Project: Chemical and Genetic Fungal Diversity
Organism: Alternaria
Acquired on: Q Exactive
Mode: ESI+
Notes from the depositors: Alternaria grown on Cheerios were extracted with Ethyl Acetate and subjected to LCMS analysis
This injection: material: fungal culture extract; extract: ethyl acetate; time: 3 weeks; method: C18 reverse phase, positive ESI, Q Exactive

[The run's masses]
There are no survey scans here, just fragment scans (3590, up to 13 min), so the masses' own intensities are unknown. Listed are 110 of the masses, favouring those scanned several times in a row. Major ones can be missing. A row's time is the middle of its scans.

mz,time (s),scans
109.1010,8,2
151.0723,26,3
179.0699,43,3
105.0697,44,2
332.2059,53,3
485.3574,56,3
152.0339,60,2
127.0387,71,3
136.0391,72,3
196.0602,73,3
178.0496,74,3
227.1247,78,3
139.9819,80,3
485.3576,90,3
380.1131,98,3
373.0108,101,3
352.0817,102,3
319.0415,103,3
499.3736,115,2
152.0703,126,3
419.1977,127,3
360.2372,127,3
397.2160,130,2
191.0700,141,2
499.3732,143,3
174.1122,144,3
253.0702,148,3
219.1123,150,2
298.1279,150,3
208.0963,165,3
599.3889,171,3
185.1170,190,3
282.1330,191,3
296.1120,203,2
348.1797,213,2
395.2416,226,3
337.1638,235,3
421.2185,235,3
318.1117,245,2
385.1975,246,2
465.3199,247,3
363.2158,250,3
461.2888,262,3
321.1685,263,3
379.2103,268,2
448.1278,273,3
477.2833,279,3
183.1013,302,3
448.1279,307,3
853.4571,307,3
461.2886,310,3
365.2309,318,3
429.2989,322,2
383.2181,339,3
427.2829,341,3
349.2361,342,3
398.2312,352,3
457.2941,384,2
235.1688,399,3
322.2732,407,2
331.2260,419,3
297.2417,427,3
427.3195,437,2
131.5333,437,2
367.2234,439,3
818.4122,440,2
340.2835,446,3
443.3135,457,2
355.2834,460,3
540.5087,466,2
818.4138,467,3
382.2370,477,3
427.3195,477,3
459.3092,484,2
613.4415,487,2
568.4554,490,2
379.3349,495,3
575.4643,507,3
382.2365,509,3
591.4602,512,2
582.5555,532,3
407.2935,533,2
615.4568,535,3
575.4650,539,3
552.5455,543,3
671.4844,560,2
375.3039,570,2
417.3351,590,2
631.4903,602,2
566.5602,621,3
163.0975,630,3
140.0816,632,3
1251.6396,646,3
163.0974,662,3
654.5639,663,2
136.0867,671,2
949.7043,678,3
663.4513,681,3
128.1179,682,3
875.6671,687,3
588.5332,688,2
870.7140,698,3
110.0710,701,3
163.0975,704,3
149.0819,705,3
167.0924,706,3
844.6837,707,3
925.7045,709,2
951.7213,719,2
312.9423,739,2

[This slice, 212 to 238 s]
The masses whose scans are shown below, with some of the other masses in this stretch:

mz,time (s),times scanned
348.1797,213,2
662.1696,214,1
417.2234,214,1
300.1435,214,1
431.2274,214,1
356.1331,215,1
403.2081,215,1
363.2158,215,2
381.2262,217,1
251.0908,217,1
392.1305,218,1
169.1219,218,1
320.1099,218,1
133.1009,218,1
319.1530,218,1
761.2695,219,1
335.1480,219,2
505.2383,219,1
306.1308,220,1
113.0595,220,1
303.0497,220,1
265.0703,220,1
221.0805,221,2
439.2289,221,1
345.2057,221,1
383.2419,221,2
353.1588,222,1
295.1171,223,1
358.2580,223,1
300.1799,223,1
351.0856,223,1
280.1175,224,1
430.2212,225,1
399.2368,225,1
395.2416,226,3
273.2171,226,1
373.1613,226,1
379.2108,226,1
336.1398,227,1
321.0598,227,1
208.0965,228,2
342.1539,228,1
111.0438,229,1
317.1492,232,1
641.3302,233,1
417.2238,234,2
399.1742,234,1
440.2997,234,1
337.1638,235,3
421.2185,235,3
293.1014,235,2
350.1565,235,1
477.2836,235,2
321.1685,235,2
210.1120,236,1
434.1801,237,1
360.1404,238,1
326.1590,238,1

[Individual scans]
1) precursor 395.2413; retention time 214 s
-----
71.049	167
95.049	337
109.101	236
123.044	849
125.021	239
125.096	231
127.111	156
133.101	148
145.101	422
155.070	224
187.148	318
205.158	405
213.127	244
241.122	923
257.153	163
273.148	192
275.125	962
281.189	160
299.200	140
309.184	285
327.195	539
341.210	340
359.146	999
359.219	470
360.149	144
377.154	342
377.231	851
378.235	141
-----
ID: C22H35O6+; most likely C22H34O6 as [M+H]+. No structure assigned. Estimated probability 0.96. Class: Prenol lipids.
Annotated peaks:
377.231 = C22H33O5+ (H2O lost)
341.210 = C22H29O3+ (3 H2O lost)
327.195 = C21H27O3+
309.184 = C21H25O2+
299.200 = C20H27O2+
281.189 = C20H25O+
213.127 = C15H17O+
205.158 = C14H21O+
187.148 = C14H19+
155.070 = C8H11O3+
145.101 = C11H13+
133.101 = C10H13+
127.111 = C8H15O+
125.096 = C8H13O+
123.044 = C7H7O2+
109.101 = C8H13+
95.049 = C6H7O+
71.049 = C4H7O+

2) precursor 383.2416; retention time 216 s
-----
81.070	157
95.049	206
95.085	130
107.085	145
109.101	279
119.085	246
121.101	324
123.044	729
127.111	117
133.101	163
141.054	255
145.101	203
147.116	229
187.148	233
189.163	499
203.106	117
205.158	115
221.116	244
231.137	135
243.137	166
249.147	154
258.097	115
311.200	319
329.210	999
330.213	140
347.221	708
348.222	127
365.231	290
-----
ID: Ion formula C21H35O6+; adduct and structure open. Estimated probability 1.00. Class: Prenol lipids.
Annotated peaks:
365.231 = C21H33O5+ (H2O lost)
347.221 = C21H31O4+ (2 H2O lost)
329.210 = C21H29O3+ (3 H2O lost)
311.200 = C21H27O2+
249.147 = C15H21O3+
221.116 = C13H17O3+
205.158 = C14H21O+
203.106 = C13H15O2+
189.163 = C14H21+
187.148 = C14H19+
147.116 = C11H15+
145.101 = C11H13+
141.054 = C7H9O3+
133.101 = C10H13+
127.111 = C8H15O+
123.044 = C7H7O2+
119.085 = C9H11+
109.101 = C8H13+
107.085 = C8H11+
95.085 = C7H11+
95.049 = C6H7O+
81.070 = C6H9+

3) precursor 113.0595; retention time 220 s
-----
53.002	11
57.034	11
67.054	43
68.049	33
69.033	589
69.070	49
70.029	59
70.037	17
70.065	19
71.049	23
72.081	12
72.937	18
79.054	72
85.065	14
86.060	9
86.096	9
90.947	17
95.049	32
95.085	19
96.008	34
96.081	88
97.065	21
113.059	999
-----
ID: Ion formula C6H9O2+; adduct and structure open. Estimated probability 1.00.
Ranked candidates for C6H10O3 [M+H-H2O]+:
(Hydroxyethyl)methacrylate, C=C(C)C(=O)OCCO (39%)
something else (61%)
Annotated peaks:
113.059 = C6H9O2+ precursor
95.049 = C6H7O+ (H2O lost)
69.070 = C5H9+ (CO2 lost)
69.033 = C4H5O+ (C2H4O lost)
67.054 = C5H7+ (CH2O2 lost)

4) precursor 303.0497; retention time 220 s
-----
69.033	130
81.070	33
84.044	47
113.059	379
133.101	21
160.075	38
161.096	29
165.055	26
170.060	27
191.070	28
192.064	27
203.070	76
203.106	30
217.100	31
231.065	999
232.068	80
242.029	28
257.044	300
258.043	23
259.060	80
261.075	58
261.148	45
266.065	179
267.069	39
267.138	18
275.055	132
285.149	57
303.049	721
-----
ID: Ion formula C15H11O7+; adduct and structure open. Estimated probability 1.00.
Annotated peaks:
303.049 = C15H11O7+ precursor
275.055 = C14H11O6+ (CO lost)
259.060 = C14H11O5+ (CO2 lost)
257.044 = C14H9O5+ (CH2O2 lost)
231.065 = C13H11O4+ (C2O3 lost)
203.070 = C12H11O3+ (C3O4 lost)
69.033 = C4H5O+

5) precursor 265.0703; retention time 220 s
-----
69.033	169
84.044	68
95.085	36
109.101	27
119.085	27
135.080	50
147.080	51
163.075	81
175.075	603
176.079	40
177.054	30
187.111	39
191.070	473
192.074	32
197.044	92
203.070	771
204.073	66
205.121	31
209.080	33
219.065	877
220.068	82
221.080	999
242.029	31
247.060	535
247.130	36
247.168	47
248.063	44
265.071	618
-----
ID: C13H13O6+; most likely C13H12O6 as [M+H]+. No structure assigned. Estimated probability 0.92.
Ranked candidates for C13H12O6 [M+H]+:
COc1cc(O)c2c(c1)C1OC(=O)CC1(C)OC2=O (26%)
something else (74%)
Annotated peaks:
265.071 = C13H13O6+ precursor
247.060 = C13H11O5+ (H2O lost)
221.080 = C12H13O4+ (CO2 lost)
219.065 = C12H11O4+ (CH2O2 lost)
203.070 = C12H11O3+ (CH2O3 lost)
197.044 = C9H9O5+ (C4H4O lost)
191.070 = C11H11O3+ (C2H2O3 lost)
175.075 = C11H11O2+ (C2H2O4 lost)
163.075 = C10H11O2+
147.080 = C10H11O+
135.080 = C9H11O+
69.033 = C4H5O+

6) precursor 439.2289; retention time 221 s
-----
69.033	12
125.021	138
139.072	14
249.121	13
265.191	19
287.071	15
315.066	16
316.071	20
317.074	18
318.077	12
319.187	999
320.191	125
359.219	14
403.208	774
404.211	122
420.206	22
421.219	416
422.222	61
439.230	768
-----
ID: C21H36NaO8+; most likely C21H36O8 as [M+Na]+. No structure assigned. Estimated probability 0.95.
Ranked candidates for C21H36O8 [M+Na]+:
CC1CC2(CO2)C(O)C(C)C(O)C(C)C(=O)OC(C(C)O)C(C)C(O)C(C)C1=O (12%)
CCC1OC(=O)C(C)C(O)C(C)C(=O)C(C)(O)CC(C)C(=O)C(C)C(O)C1(C)O (in silico) (4%)
something else (84%)
Annotated peaks:
439.230 = C21H36NaO8+ precursor
421.219 = C21H34NaO7+ (H2O lost)
319.187 = C17H28NaO4+
125.021 = C4H6NaO3+

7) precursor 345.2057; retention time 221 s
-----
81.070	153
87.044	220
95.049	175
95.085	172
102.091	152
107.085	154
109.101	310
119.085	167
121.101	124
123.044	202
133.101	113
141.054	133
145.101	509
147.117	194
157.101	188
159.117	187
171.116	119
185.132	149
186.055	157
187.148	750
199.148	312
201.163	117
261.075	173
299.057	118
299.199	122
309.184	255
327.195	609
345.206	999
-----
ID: Ion formula C21H29O4+; adduct and structure open. Estimated probability 1.00.
Annotated peaks:
345.206 = C21H29O4+ precursor
327.195 = C21H27O3+ (H2O lost)
309.184 = C21H25O2+ (2 H2O lost)
299.199 = C20H27O2+ (CH2O2 lost)
201.163 = C15H21+
199.148 = C15H19+
187.148 = C14H19+
185.132 = C14H17+
171.116 = C13H15+
159.117 = C12H15+
157.101 = C12H13+
147.117 = C11H15+
145.101 = C11H13+
141.054 = C7H9O3+
133.101 = C10H13+
123.044 = C7H7O2+
119.085 = C9H11+
109.101 = C8H13+
107.085 = C8H11+
95.085 = C7H11+
95.049 = C6H7O+
87.044 = C4H7O2+
81.070 = C6H9+

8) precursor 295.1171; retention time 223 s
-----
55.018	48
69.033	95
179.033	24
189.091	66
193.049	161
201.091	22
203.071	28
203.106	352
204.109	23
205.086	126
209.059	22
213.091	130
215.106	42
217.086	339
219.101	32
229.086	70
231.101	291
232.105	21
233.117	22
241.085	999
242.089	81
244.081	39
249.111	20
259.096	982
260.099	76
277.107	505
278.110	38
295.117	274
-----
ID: Ion formula C15H19O6+; adduct and structure open. Estimated probability 1.00.
Annotated peaks:
295.117 = C15H19O6+ precursor
277.107 = C15H17O5+ (H2O lost)
259.096 = C15H15O4+ (2 H2O lost)
241.085 = C15H13O3+ (3 H2O lost)
231.101 = C14H15O3+ (CH2O2 + H2O lost)
229.086 = C14H13O3+
217.086 = C13H13O3+ (C2H6O3 lost)
215.106 = C14H15O2+ (CH4O4 lost)
213.091 = C14H13O2+
205.086 = C12H13O3+ (C3H6O3 lost)
203.106 = C13H15O2+ (C2H4O4 lost)
193.049 = C10H9O4+
189.091 = C12H13O2+
69.033 = C4H5O+
55.018 = C3H3O+

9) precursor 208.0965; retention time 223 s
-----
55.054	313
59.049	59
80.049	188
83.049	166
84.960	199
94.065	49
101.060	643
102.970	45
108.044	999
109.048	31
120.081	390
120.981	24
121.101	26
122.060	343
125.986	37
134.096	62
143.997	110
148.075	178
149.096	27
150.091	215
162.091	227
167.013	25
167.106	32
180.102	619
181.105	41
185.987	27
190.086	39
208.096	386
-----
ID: Ion formula C11H14NO3+; adduct and structure open. Estimated probability 0.99.
Annotated peaks:
208.096 = C11H14NO3+ precursor
180.102 = C10H14NO2+ (CO lost)
162.091 = C10H12NO+ (CH2O2 lost)
150.091 = C9H12NO+ (C2H2O2 lost)
148.075 = C9H10NO+ (C2H4O2 lost)
134.096 = C9H12N+ (C2H2O3 lost)
122.060 = C7H8NO+ (C4H6O2 lost)
120.081 = C8H10N+ (C3H4O3 lost)
108.044 = C6H6NO+
101.060 = C5H9O2+
94.065 = C6H8N+
83.049 = C5H7O+
80.049 = C5H6N+
59.049 = C3H7O+
55.054 = C4H7+

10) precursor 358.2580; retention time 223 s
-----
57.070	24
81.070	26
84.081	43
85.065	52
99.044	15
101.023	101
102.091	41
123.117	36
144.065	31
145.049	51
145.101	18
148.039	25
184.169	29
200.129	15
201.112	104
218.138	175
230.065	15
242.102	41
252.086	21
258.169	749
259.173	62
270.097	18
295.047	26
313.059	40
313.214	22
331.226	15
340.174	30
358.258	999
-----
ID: C19H36NO5+; most likely C19H35NO5 as [M+H]+. No structure assigned. Estimated probability 0.97.
Ranked candidates for C19H35NO5 [M+H]+:
CCCCOC(=O)CCC(=O)OCCN1C(C)(C)CC(O)CC1(C)C (in silico) (20%)
CC(C)COC(=O)CCC(=O)OCCN1C(C)(C)CC(O)CC1(C)C (in silico) (3%)
something else (77%)
Annotated peaks:
358.258 = C19H36NO5+ precursor
258.169 = C13H24NO4+
218.138 = C10H20NO4+
201.112 = C10H17O4+
145.049 = C6H9O4+
144.065 = C6H10NO3+
123.117 = C9H15+
102.091 = C5H12NO+
101.023 = C4H5O3+
85.065 = C5H9O+
84.081 = C5H10N+

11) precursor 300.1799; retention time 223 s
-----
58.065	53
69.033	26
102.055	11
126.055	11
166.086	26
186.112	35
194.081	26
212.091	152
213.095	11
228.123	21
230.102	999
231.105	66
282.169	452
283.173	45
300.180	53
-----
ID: Ion formula C15H26NO5+; adduct and structure open. Estimated probability 1.00.
Annotated peaks:
300.180 = C15H26NO5+ precursor
282.169 = C15H24NO4+ (H2O lost)
230.102 = C10H16NO5+ (C5H10 lost)
212.091 = C10H14NO4+ (C5H12O lost)
58.065 = C3H8N+

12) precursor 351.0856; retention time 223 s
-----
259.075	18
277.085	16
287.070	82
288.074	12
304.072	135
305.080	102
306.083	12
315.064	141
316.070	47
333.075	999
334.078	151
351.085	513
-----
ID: C20H15O6+; most likely C20H14O6 as [M+H]+. No structure assigned. Estimated probability 0.88.
Ranked candidates for C20H14O6 [M+H]+:
4,7,8,9,10-pentahydroxy-8,9-dihydro-7H-perylen-3-one, O=C1C=Cc2c3ccc(O)c4c3c(c3ccc(O)c1c23)C(O)C(O)C4O (23%)
Stemphyltoxin II, O=C1CCC2(O)c3c(ccc(O)c31)-c1ccc(O)c3c1C2C1OC1C3=O (20%)
Alteichin, O=C1CC(O)C2c3c(ccc(O)c31)-c1ccc(O)c3c1C2(O)C=CC3=O (16%)
something else (41%)
Annotated peaks:
351.085 = C20H15O6+ precursor
333.075 = C20H13O5+ (H2O lost)
315.064 = C20H11O4+ (2 H2O lost)
305.080 = C19H13O4+ (CH2O2 lost)
304.072 = C19H12O4+•
287.070 = C19H11O3+ (CH2O2 + H2O lost)

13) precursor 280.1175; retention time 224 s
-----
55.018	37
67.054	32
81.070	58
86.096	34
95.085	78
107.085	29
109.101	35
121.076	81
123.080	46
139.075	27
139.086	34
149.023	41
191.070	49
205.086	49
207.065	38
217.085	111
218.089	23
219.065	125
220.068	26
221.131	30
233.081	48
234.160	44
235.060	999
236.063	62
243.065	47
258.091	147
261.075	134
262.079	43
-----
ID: C14H18NO5+; most likely C14H14O5 as [M+NH4]+. No structure assigned. Estimated probability 0.99.
Annotated peaks:
235.060 = C12H11O5+ (C2H7N lost)
233.081 = C13H13O4+ (CH5NO lost)
219.065 = C12H11O4+ (C2H7NO lost)
217.085 = C13H13O3+ (CH5NO2 lost)
205.086 = C12H13O3+ (C2H5NO2 lost)
191.070 = C11H11O3+ (C3H7NO2 lost)
149.023 = C8H5O3+
123.080 = C8H11O+
95.085 = C7H11+
81.070 = C6H9+

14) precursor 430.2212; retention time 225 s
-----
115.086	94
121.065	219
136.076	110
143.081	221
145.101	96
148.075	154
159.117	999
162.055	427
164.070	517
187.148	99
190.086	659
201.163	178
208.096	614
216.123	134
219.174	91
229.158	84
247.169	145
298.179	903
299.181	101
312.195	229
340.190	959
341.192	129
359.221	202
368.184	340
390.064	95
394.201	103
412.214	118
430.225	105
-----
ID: Ion formula C24H32NO6+; adduct and structure open. Estimated probability 0.96.
Annotated peaks:
430.225 = C24H32NO6+ precursor
394.201 = C24H28NO4+ (2 H2O lost)
368.184 = C22H26NO4+ (C2H6O2 lost)
359.221 = C22H31O4+ (C2HNO2 lost)
340.190 = C21H26NO3+ (C3H6O3 lost)
312.195 = C20H26NO2+
298.179 = C19H24NO2+
247.169 = C16H23O2+
229.158 = C16H21O+
219.174 = C15H23O+
216.123 = C10H18NO4+
208.096 = C11H14NO3+
201.163 = C15H21+
190.086 = C11H12NO2+
187.148 = C14H19+
164.070 = C9H10NO2+
162.055 = C9H8NO2+
159.117 = C12H15+
148.075 = C9H10NO+
145.101 = C11H13+
136.076 = C8H10NO+
121.065 = C8H9O+

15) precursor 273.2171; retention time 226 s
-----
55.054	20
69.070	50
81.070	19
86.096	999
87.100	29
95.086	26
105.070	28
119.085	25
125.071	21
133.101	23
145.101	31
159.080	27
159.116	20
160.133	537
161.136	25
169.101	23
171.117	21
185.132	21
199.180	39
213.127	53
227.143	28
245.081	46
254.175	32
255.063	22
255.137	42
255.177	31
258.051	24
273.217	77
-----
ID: C14H29N2O3+; most likely C14H28N2O3 as [M+H]+. No structure assigned. Estimated probability 0.95. Class: Carboxylic acids and derivatives.
Annotated peaks:
273.217 = C14H29N2O3+ precursor
160.133 = C8H18NO2+
86.096 = C5H12N+
69.070 = C5H9+

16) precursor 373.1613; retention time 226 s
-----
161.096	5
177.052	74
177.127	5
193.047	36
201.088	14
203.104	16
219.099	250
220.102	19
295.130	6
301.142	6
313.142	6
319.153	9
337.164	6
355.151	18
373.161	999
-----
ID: C19H26NaO6+; most likely C19H26O6 as [M+Na]+. No structure assigned. Estimated probability 0.95.
Annotated peaks:
373.161 = C19H26NaO6+ precursor
355.151 = C19H24NaO5+ (H2O lost)
219.099 = C11H16NaO3+
203.104 = C11H16NaO2+
201.088 = C11H14NaO2+
193.047 = C8H10NaO4+
177.052 = C8H10NaO3+

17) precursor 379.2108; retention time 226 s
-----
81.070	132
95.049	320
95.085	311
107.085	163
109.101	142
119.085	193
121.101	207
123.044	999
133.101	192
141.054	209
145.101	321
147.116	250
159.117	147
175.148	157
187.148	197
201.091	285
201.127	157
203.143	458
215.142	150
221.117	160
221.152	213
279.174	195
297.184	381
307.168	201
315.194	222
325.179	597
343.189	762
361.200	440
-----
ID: C21H31O6+; most likely C21H30O6 as [M+H]+. No structure assigned. Estimated probability 0.95.
Annotated peaks:
361.200 = C21H29O5+ (H2O lost)
343.189 = C21H27O4+ (2 H2O lost)
325.179 = C21H25O3+ (3 H2O lost)
315.194 = C20H27O3+ (CH2O2 + H2O lost)
307.168 = C21H23O2+
297.184 = C20H25O2+
279.174 = C20H23O+
221.152 = C14H21O2+
221.117 = C13H17O3+
215.142 = C15H19O+
203.143 = C14H19O+
201.127 = C14H17O+
201.091 = C13H13O2+
187.148 = C14H19+
175.148 = C13H19+
159.117 = C12H15+
147.116 = C11H15+
145.101 = C11H13+
141.054 = C7H9O3+
133.101 = C10H13+
123.044 = C7H7O2+
119.085 = C9H11+
109.101 = C8H13+
107.085 = C8H11+
95.085 = C7H11+
95.049 = C6H7O+
81.070 = C6H9+

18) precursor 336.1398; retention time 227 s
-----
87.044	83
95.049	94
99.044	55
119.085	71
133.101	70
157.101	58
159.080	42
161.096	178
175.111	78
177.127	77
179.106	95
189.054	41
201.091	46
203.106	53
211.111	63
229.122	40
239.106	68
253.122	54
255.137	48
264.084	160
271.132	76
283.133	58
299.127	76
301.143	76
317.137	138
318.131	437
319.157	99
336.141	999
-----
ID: Mass differences fit H2O to 318.131. Small ions: 157.101 C12H13+, 133.101 C10H13+, 119.085 C9H11+, 99.044 C5H7O2+, 95.049 C6H7O+, 87.044 C4H7O2+.

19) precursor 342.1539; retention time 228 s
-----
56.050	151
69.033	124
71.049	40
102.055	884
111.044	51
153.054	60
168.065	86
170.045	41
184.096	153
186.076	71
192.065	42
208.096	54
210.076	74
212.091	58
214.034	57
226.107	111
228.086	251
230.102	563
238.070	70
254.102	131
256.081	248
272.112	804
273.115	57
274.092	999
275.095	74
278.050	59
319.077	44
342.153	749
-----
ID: Ion formula C16H24NO7+; adduct and structure open. Estimated probability 0.98.
Annotated peaks:
342.153 = C16H24NO7+ precursor
274.092 = C11H16NO7+ (C5H8 lost)
272.112 = C12H18NO6+ (C4H6O lost)
256.081 = C11H14NO6+ (C5H10O lost)
254.102 = C12H16NO5+ (C4H8O2 lost)
238.070 = C11H12NO5+
230.102 = C10H16NO5+
228.086 = C10H14NO5+
226.107 = C11H16NO4+
214.034 = C8H8NO6+
212.091 = C10H14NO4+
210.076 = C10H12NO4+
208.096 = C11H14NO3+
192.065 = C10H10NO3+
186.076 = C8H12NO4+
184.096 = C9H14NO3+
170.045 = C7H8NO4+
168.065 = C8H10NO3+
153.054 = C8H9O3+
111.044 = C6H7O2+
102.055 = C4H8NO2+
69.033 = C4H5O+
56.050 = C3H6N+

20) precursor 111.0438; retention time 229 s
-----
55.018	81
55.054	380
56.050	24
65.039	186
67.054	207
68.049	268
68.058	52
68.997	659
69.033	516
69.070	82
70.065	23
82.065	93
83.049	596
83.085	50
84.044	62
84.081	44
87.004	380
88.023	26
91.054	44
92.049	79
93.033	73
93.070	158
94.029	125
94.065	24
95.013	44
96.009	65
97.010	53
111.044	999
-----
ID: C6H7O2+; most likely C6H6O2 as [M+H]+. No structure assigned. Estimated probability 0.80.
Annotated peaks:
111.044 = C6H7O2+ precursor
95.013 = C5H3O2+ (CH4 lost)
93.033 = C6H5O+ (H2O lost)
83.049 = C5H7O+ (CO lost)
69.033 = C4H5O+ (C2H2O lost)
68.997 = C3HO2+ (C3H6 lost)
67.054 = C5H7+ (CO2 lost)
65.039 = C5H5+ (CH2O2 lost)
55.054 = C4H7+ (C2O2 lost)
55.018 = C3H3O+ (C3H4O lost)

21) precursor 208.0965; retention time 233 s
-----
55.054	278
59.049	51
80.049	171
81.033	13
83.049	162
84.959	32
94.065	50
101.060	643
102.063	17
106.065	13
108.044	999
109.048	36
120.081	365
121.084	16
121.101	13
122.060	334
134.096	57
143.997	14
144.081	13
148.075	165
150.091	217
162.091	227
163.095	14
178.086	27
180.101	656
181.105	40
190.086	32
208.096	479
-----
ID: Ion formula C11H14NO3+; adduct and structure open. Estimated probability 0.99.
Ranked candidates:
5-[2-formyl-5-(hydroxymethyl)pyrrol-1-yl]pentanoic acid, O=Cc1ccc(CO)n1CCCCC(=O)O as [M+H-H2O]+ (in silico) (6%)
CC(C)C1C(=O)OCc2ccc(C=O)n21 as [M+H]+ (6%)
CC(CC(=O)O)Cn1c(C=O)ccc1CO as [M+H-H2O]+ (in silico) (3%)
something else (85%)
Annotated peaks:
208.096 = C11H14NO3+ precursor
180.101 = C10H14NO2+ (CO lost)
162.091 = C10H12NO+ (CH2O2 lost)
150.091 = C9H12NO+ (C2H2O2 lost)
148.075 = C9H10NO+ (C2H4O2 lost)
134.096 = C9H12N+ (C2H2O3 lost)
122.060 = C7H8NO+ (C4H6O2 lost)
120.081 = C8H10N+ (C3H4O3 lost)
108.044 = C6H6NO+
101.060 = C5H9O2+
94.065 = C6H8N+
83.049 = C5H7O+
80.049 = C5H6N+
59.049 = C3H7O+
55.054 = C4H7+

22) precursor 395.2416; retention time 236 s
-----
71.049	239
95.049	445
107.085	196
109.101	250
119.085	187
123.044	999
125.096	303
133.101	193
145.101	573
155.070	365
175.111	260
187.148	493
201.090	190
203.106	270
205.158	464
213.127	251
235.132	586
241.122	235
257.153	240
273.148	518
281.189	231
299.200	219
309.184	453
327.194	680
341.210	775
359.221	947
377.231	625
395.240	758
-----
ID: Ion formula C22H35O6+; adduct and structure open. Estimated probability 0.99. Class: Prenol lipids.
Annotated peaks:
395.240 = C22H35O6+ precursor
377.231 = C22H33O5+ (H2O lost)
359.221 = C22H31O4+ (2 H2O lost)
341.210 = C22H29O3+ (3 H2O lost)
327.194 = C21H27O3+
309.184 = C21H25O2+
299.200 = C20H27O2+
281.189 = C20H25O+
235.132 = C14H19O3+
213.127 = C15H17O+
205.158 = C14H21O+
203.106 = C13H15O2+
201.090 = C13H13O2+
187.148 = C14H19+
175.111 = C12H15O+
155.070 = C8H11O3+
145.101 = C11H13+
133.101 = C10H13+
125.096 = C8H13O+
123.044 = C7H7O2+
119.085 = C9H11+
109.101 = C8H13+
107.085 = C8H11+
95.049 = C6H7O+
71.049 = C4H7O+

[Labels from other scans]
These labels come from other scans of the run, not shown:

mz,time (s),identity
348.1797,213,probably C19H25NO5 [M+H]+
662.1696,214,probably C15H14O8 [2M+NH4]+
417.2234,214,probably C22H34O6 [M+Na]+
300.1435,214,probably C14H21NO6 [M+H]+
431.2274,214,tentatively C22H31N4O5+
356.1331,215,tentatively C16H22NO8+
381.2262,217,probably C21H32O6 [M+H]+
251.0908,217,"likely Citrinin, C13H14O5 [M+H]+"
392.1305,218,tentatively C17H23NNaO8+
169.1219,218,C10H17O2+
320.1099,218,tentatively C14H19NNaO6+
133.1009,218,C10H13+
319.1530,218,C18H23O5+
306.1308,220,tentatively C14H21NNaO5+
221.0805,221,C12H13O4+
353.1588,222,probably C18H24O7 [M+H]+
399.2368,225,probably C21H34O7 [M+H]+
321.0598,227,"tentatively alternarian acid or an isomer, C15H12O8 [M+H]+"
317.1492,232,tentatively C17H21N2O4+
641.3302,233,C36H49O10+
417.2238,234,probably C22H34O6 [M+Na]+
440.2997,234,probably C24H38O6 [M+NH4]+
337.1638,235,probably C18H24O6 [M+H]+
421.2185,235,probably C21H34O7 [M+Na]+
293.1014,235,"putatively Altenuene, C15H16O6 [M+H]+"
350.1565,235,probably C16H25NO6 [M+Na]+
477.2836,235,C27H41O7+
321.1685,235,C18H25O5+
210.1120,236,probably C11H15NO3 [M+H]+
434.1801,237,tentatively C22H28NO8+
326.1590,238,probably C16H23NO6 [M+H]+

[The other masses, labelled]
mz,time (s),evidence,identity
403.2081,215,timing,probably [M+Na]+ of the molecule that gives 381.2262 (C21H32O6)
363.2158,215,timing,probably [M+H-H2O]+ of the molecule that gives 381.2262 (C21H32O6)
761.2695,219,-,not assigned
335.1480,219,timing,probably [M+H-H2O]+ of the molecule that gives 353.1588 (C18H24O7)
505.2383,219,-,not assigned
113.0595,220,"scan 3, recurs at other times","C6H9O2+ (perhaps background, or a peak's tail)"
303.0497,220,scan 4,C15H11O7+
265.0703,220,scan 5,probably C13H12O6 [M+H]+
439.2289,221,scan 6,probably C21H36O8 [M+Na]+
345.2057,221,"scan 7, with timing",probably [M+H-2H2O]+ of the molecule that gives 381.2262 (C21H32O6)
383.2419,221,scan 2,C21H35O6+
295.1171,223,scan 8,C15H19O6+
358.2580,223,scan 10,probably C19H35NO5 [M+H]+
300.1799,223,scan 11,C15H26NO5+
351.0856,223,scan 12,probably C20H14O6 [M+H]+
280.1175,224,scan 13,probably C14H14O5 [M+NH4]+
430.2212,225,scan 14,C24H32NO6+
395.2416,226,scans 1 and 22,probably C22H34O6 [M+H]+
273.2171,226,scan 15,probably C14H28N2O3 [M+H]+
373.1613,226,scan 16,probably C19H26O6 [M+Na]+
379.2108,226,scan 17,probably C21H30O6 [M+H]+
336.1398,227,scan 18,not assigned
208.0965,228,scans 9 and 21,C11H14NO3+
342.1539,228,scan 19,C16H24NO7+
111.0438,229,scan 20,probably C6H6O2 [M+H]+
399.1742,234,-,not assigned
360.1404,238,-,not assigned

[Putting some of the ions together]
- At 217 s, 4 masses probably come from one molecule, C21H32O6: 381.2262 [M+H]+, 403.2081 [M+Na]+, 363.2158 [M+H-H2O]+ and 345.2057 [M+H-2H2O]+.
- At 222 s, 2 masses probably come from one molecule, C18H24O7: 353.1588 [M+H]+ and 335.1480 [M+H-H2O]+.